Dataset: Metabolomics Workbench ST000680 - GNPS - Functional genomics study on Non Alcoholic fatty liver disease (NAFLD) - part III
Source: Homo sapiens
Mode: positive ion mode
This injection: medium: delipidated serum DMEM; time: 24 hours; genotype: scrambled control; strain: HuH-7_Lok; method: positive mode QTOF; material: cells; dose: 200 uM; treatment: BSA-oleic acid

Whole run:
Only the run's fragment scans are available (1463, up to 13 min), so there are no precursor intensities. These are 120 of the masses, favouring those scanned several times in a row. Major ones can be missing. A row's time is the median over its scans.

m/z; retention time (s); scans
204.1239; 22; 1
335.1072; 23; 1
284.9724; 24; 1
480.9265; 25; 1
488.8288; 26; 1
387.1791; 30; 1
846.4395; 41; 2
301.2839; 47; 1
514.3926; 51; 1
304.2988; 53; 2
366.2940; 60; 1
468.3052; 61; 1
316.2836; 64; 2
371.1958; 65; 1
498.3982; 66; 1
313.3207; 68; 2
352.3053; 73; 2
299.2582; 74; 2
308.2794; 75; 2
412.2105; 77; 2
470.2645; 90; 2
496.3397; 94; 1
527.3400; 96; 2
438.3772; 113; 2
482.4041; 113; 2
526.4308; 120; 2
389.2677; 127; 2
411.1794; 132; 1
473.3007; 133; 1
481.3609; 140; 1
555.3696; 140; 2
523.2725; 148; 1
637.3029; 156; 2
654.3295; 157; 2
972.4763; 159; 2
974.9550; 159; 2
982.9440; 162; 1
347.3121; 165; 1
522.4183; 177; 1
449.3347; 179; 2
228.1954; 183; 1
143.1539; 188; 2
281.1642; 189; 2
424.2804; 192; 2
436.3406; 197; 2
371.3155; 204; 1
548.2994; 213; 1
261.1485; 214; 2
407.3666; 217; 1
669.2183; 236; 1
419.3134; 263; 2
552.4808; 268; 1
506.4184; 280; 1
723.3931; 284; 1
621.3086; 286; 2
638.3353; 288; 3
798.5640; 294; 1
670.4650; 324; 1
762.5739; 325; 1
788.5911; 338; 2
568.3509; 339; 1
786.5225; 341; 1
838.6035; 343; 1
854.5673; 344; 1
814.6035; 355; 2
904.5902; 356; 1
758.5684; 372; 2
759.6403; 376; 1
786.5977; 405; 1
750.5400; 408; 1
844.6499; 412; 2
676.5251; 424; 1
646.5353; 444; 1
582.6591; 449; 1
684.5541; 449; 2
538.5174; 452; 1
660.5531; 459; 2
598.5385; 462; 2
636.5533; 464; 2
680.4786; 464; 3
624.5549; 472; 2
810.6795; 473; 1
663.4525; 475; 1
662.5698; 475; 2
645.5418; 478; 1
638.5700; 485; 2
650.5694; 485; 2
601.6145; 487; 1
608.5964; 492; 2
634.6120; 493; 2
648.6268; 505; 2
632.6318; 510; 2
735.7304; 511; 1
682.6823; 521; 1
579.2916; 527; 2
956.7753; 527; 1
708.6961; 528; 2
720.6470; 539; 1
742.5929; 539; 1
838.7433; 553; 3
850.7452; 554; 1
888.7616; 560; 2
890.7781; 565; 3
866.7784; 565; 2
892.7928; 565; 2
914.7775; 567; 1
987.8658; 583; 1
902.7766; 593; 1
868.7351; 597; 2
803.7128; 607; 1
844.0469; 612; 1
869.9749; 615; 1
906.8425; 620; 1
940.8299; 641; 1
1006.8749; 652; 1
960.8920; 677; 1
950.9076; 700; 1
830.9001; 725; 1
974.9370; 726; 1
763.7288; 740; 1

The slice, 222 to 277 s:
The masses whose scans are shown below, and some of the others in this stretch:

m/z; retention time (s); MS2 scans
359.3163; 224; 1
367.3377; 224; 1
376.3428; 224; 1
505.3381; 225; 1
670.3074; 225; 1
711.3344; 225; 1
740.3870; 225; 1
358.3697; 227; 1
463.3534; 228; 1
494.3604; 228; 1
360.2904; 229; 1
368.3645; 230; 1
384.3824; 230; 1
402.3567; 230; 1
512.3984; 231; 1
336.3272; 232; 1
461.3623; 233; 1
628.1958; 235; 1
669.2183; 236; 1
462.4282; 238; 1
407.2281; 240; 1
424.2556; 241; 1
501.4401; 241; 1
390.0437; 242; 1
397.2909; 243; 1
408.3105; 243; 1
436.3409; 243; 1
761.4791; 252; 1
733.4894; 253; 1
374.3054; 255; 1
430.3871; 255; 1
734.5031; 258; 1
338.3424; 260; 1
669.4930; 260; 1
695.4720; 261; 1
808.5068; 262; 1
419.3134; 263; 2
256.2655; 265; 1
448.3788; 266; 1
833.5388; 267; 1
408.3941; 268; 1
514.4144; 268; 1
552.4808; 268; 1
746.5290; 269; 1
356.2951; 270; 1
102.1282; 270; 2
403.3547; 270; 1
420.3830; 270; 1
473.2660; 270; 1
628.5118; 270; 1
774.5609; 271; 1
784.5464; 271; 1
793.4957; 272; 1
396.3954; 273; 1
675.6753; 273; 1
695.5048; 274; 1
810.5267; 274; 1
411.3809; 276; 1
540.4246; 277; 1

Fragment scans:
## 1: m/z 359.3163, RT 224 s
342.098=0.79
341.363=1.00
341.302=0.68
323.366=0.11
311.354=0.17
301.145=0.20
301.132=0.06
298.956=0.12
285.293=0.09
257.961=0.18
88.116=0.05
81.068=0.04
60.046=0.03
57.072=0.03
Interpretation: Best ion formula, uncertain: C21H43O4+.

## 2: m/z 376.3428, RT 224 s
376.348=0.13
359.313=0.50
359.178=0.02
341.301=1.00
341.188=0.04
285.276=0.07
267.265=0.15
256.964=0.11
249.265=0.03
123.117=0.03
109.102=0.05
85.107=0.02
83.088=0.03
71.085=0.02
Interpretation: Best ion formula, uncertain: C21H46NO4+. This ion alone may not settle the call.

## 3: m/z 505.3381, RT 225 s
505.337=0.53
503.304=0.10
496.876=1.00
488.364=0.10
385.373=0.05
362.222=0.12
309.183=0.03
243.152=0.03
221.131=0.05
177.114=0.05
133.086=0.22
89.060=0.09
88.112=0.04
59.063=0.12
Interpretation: Small ions: 133.086 C6H13O3+, 89.060 C4H9O2+. Commonly read as 133.086 (polyethylene glycol unit), though other structures fit.

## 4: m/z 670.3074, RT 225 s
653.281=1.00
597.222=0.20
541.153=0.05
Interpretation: Precursor loses NH3 to 653.281.

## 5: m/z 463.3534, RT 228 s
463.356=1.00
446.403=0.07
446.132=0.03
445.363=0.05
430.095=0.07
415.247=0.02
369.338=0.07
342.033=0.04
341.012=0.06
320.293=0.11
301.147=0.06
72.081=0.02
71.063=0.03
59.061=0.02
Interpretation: Best ion formula, uncertain: C30H48NaO2+. This ion alone may not settle the call.

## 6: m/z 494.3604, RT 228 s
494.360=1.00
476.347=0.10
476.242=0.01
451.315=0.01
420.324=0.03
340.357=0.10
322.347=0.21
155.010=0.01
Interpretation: [M+H]+ of LPE O-20:1, C25H52NO6P. Estimated probability 0.91.

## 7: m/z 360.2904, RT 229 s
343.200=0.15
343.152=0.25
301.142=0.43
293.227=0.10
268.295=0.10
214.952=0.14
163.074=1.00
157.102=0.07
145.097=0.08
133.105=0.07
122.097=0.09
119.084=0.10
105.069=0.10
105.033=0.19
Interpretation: Small ions: 145.097 C6H13N2O2+, 122.097 C8H12N+.

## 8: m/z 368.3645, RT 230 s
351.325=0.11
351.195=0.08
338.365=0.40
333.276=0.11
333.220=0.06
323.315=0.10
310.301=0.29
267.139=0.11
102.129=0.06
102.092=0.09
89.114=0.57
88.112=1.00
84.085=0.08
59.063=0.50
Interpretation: Small ions: 102.092 C5H12NO+, 88.112 C5H14N+.

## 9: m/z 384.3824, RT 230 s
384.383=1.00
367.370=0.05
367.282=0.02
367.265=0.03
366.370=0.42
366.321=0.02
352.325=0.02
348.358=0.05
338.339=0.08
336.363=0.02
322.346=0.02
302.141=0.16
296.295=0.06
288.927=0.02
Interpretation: Best ion formula, uncertain: C24H50NO2+.

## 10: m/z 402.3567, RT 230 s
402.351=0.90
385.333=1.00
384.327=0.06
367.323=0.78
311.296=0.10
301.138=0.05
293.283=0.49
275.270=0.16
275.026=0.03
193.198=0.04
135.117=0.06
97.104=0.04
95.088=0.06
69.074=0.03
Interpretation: Precursor loses C3H9NO2 to 311.296. Small ions: 135.117 C10H15+.

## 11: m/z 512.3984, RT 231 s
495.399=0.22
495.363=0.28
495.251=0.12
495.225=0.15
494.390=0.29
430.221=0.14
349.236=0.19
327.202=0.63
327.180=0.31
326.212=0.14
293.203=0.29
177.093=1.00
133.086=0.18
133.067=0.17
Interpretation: Precursor loses H2O to 494.390. Small ions: 133.086 C6H13O3+. Commonly read as 133.086 (polyethylene glycol unit), though other structures fit.

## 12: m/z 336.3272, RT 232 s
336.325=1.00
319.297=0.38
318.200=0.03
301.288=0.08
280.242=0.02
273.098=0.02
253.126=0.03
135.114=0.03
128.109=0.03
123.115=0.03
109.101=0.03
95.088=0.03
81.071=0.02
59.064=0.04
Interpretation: Ion formula C22H42NO+; adduct and structure open. A better scan would help confirm this.

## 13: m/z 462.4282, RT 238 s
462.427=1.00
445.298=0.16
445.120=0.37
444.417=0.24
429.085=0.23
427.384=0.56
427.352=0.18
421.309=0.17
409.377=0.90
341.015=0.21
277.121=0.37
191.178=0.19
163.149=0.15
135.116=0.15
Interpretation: Precursor loses H2O to 444.417. Small ions: 135.116 C10H15+.

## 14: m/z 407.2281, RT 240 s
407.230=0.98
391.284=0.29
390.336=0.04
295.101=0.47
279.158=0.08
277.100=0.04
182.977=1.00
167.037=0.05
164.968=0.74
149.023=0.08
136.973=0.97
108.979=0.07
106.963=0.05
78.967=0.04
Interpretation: C20H39O4S2+; most likely C20H38O4S2 as [M+H]+. No structure assigned. Estimated probability 0.92.
Chance of each structure for C20H38O4S2 [M+H]+:
- 0.36 CCCCC(CC)COC(=O)CSSCC(=O)OCC(CC)CCCC
- 0.05 CCCCC(C)CCOC(=O)CSSCC(=O)OCCC(C)CCCC
- 0.05 CC(C)CCC(C)COC(=O)CSSCC(=O)OCC(C)CCC(C)C
- 0.04 octyl 2-[(2-octoxy-2-oxoethyl)disulfanyl]acetate, CCCCCCCCOC(=O)CSSCC(=O)OCCCCCCCC
- 0.04 CCCC(C)C(C)COC(=O)CSSCC(=O)OCC(C)C(C)CCC
- 0.46 not listed

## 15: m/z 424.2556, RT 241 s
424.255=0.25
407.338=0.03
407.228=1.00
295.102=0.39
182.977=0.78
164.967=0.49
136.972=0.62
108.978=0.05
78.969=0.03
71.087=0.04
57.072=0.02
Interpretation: Comes out with scan 14, and the two masses fit one molecule, C20H38O4S2, as [M+H]+ there and [M+NH4]+ here. So this ion is probably C20H42NO4S2+.
Chance of each structure for C20H38O4S2 [M+NH4]+:
- 0.29 CCCCC(CC)COC(=O)CSSCC(=O)OCC(CC)CCCC
- 0.14 CC(C)CCCCCOC(=O)CSSCC(=O)OCCCCCC(C)C
- 0.07 octyl 2-[(2-octoxy-2-oxoethyl)disulfanyl]acetate, CCCCCCCCOC(=O)CSSCC(=O)OCCCCCCCC
- 0.04 CCCCC(C)CCOC(=O)CSSCC(=O)OCCC(C)CCCC
- 0.03 CC(C)CCC(C)COC(=O)CSSCC(=O)OCC(C)CCC(C)C
- 0.43 not listed

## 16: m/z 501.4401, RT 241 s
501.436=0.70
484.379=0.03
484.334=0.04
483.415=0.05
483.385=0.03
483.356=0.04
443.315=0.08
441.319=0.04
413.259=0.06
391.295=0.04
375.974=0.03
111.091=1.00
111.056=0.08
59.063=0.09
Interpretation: Small ions: 111.091 C6H11N2+, 111.056 C5H7N2O+. Candidate ion formulas, none certain: C32H57N2O2+ 0.23.

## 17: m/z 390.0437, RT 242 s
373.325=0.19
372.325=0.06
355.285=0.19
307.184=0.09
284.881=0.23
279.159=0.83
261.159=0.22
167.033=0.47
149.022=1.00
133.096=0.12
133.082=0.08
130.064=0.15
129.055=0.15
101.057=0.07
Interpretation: Small ions: 130.064 C9H8N+, 129.055 C6H9O3+. Commonly read as 130.064 (indole methylene), though other structures fit.

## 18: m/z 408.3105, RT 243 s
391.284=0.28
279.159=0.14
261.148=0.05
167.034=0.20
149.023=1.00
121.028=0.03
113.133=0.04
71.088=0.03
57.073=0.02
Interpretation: Precursor loses NH3 to 391.284. C24H42NO4+; most likely C24H38O4 as [M+NH4]+. No structure assigned. Estimated probability 0.87. Likely class: Benzene and substituted derivatives.

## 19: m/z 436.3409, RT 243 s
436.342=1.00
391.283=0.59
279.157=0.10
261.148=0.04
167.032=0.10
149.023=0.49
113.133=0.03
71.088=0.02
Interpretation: C26H46NO4+; most likely C26H42O4 as [M+NH4]+. No structure assigned. Estimated probability 0.94.

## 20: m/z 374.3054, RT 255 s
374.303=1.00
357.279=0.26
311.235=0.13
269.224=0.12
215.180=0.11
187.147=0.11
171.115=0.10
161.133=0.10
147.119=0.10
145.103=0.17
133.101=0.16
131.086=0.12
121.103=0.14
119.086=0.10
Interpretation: Precursor loses NH3 to 357.279. Best ion formula, uncertain: C24H40NO2+. Estimated probability 0.69.

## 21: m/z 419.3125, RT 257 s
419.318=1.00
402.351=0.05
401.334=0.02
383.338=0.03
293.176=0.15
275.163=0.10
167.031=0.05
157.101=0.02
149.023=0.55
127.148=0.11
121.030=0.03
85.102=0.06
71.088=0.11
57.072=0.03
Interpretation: C26H43O4+; most likely C26H42O4 as [M+H]+. No structure assigned. A better scan would help confirm this. Estimated probability 0.79.
Chance of each structure for C26H42O4 [M+H]+:
- 0.29 Diisononyl phthalate, CC(C)CCCCCCOC(=O)c1ccccc1C(=O)OCCCCCCC(C)C
- 0.08 Bis(3,5,5-trimethylhexyl) phthalate, CC(CCOC(=O)c1ccccc1C(=O)OCCC(C)CC(C)(C)C)CC(C)(C)C
- 0.63 not listed

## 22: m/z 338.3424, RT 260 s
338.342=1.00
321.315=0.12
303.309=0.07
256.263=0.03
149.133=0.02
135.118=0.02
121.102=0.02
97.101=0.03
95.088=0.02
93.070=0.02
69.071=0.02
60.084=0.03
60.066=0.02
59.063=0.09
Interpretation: Best ion formula, uncertain: C22H44NO+.

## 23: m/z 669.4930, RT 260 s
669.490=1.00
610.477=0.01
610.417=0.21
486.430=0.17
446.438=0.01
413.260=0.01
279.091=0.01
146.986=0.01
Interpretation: Best ion formula, uncertain: C35H71N2NaO6P+.

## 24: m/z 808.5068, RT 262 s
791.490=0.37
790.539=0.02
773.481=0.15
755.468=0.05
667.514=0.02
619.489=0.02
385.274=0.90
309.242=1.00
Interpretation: Best ion formula, uncertain: C44H75NO10P+.

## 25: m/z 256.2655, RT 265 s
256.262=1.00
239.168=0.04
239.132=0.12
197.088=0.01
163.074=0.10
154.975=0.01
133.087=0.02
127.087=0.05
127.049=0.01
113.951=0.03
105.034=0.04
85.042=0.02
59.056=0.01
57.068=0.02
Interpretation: Unassigned.

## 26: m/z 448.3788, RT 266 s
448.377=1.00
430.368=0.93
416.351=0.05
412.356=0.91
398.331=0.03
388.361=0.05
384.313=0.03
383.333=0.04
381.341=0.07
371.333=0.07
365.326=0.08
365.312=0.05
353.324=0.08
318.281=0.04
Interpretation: Precursor loses H2O to 430.368. C28H50NO3+; most likely C28H49NO3 as [M+H]+. No structure assigned. Estimated probability 0.82.
Chance of each structure for C28H49NO3 [M+H]+:
- 0.08 CCN(CC)C(=O)CCC(C)C1CCC2C3CCC4CC(O)CCC4(C)C3CC(O)C12C
- 0.06 CCCCNC(=O)CCC(C)C1CCC2C3C(O)CC4CC(O)CCC4(C)C3CCC12C
- 0.04 CCN(CC)C(=O)CCC(C)C1CCC2C3C(O)CC4CC(O)CCC4(C)C3CCC12C
- 0.82 not listed

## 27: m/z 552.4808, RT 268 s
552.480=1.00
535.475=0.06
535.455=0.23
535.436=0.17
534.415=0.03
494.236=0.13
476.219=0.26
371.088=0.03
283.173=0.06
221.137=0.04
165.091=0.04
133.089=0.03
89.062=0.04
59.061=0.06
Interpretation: Precursor loses NH3 to 535.455. Best ion formula, uncertain: C30H66NO7+. A better scan would help confirm this.

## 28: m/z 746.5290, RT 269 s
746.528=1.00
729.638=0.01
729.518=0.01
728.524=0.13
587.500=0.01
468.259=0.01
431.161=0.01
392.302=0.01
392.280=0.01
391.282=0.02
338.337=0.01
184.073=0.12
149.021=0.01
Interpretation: Probably PC 32:2;O, C40H76NO9P, as [M+H]+. Estimated probability 0.72.

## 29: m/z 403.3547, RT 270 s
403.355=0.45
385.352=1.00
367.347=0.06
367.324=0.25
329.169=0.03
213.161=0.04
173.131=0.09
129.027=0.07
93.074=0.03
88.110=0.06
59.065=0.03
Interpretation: Best ion formula, uncertain: C27H47O2+. A better scan would help confirm this.

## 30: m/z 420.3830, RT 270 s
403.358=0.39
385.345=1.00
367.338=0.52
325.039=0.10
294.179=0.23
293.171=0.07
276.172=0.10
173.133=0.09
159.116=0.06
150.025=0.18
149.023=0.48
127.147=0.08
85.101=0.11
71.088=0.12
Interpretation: Precursor loses NH3 to 403.358. C27H50NO2+; most likely C27H46O2 as [M+NH4]+. No structure assigned.

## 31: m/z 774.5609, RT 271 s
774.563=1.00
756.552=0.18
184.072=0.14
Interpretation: Precursor loses H2O to 756.552. C42H81NO9P+; most likely C42H80NO9P as [M+H]+. No structure assigned. Estimated probability 0.79.

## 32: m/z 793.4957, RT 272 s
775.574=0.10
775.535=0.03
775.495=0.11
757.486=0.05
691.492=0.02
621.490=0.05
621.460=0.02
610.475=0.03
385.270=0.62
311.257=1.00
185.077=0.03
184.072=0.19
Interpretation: Best ion formula, uncertain: C44H74O10P+.

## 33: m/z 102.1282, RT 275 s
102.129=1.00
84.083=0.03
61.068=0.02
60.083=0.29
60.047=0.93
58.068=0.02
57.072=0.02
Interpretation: Best ion formula, uncertain: C6H16N+.

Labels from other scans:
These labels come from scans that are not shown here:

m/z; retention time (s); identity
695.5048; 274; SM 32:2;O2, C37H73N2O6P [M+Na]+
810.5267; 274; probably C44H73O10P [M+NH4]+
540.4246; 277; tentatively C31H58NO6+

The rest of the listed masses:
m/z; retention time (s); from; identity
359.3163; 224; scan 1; tentatively C21H43O4+
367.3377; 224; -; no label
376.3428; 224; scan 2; tentatively C21H46NO4+
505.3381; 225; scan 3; no label
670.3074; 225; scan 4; no label
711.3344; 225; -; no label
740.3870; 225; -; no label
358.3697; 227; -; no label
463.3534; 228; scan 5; tentatively C30H48NaO2+
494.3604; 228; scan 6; LPE O-20:1, C25H52NO6P [M+H]+
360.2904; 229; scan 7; no label
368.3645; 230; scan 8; no label
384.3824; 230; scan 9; tentatively C24H50NO2+
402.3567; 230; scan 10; no label
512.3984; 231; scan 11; no label
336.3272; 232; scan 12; probably C22H42NO+
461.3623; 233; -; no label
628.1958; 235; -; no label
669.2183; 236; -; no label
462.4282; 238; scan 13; no label
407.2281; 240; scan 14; probably C20H38O4S2 [M+H]+
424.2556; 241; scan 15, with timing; probably [M+NH4]+ of the molecule that gives 407.2281 (C20H38O4S2)
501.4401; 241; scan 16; no label
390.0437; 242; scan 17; no label
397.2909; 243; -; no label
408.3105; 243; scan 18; probably C24H38O4 [M+NH4]+
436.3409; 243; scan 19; probably C26H42O4 [M+NH4]+
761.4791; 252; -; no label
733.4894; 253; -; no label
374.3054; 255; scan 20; tentatively C24H40NO2+
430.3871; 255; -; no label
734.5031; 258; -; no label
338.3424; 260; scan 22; tentatively C22H44NO+
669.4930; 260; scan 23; tentatively C35H71N2NaO6P+
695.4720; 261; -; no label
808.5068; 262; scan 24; tentatively C44H75NO10P+
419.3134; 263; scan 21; probably C26H42O4 [M+H]+
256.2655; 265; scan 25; no label
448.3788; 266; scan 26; probably C28H49NO3 [M+H]+
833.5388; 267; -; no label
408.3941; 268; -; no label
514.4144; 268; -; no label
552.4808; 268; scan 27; tentatively C30H66NO7+
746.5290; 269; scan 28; likely PC 32:2;O, C40H76NO9P [M+H]+
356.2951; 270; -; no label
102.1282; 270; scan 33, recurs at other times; tentatively C6H16N+ (perhaps background, or a peak's tail)
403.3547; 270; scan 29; tentatively C27H47O2+
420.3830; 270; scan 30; probably C27H46O2 [M+NH4]+
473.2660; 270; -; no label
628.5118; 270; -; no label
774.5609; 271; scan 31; probably C42H80NO9P [M+H]+
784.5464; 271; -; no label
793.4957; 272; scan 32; tentatively C44H74O10P+
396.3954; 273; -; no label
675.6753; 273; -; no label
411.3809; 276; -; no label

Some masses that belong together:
- At 240 s, 2 masses probably come from one molecule, C20H38O4S2: 407.2281 [M+H]+ and 424.2556 [M+NH4]+.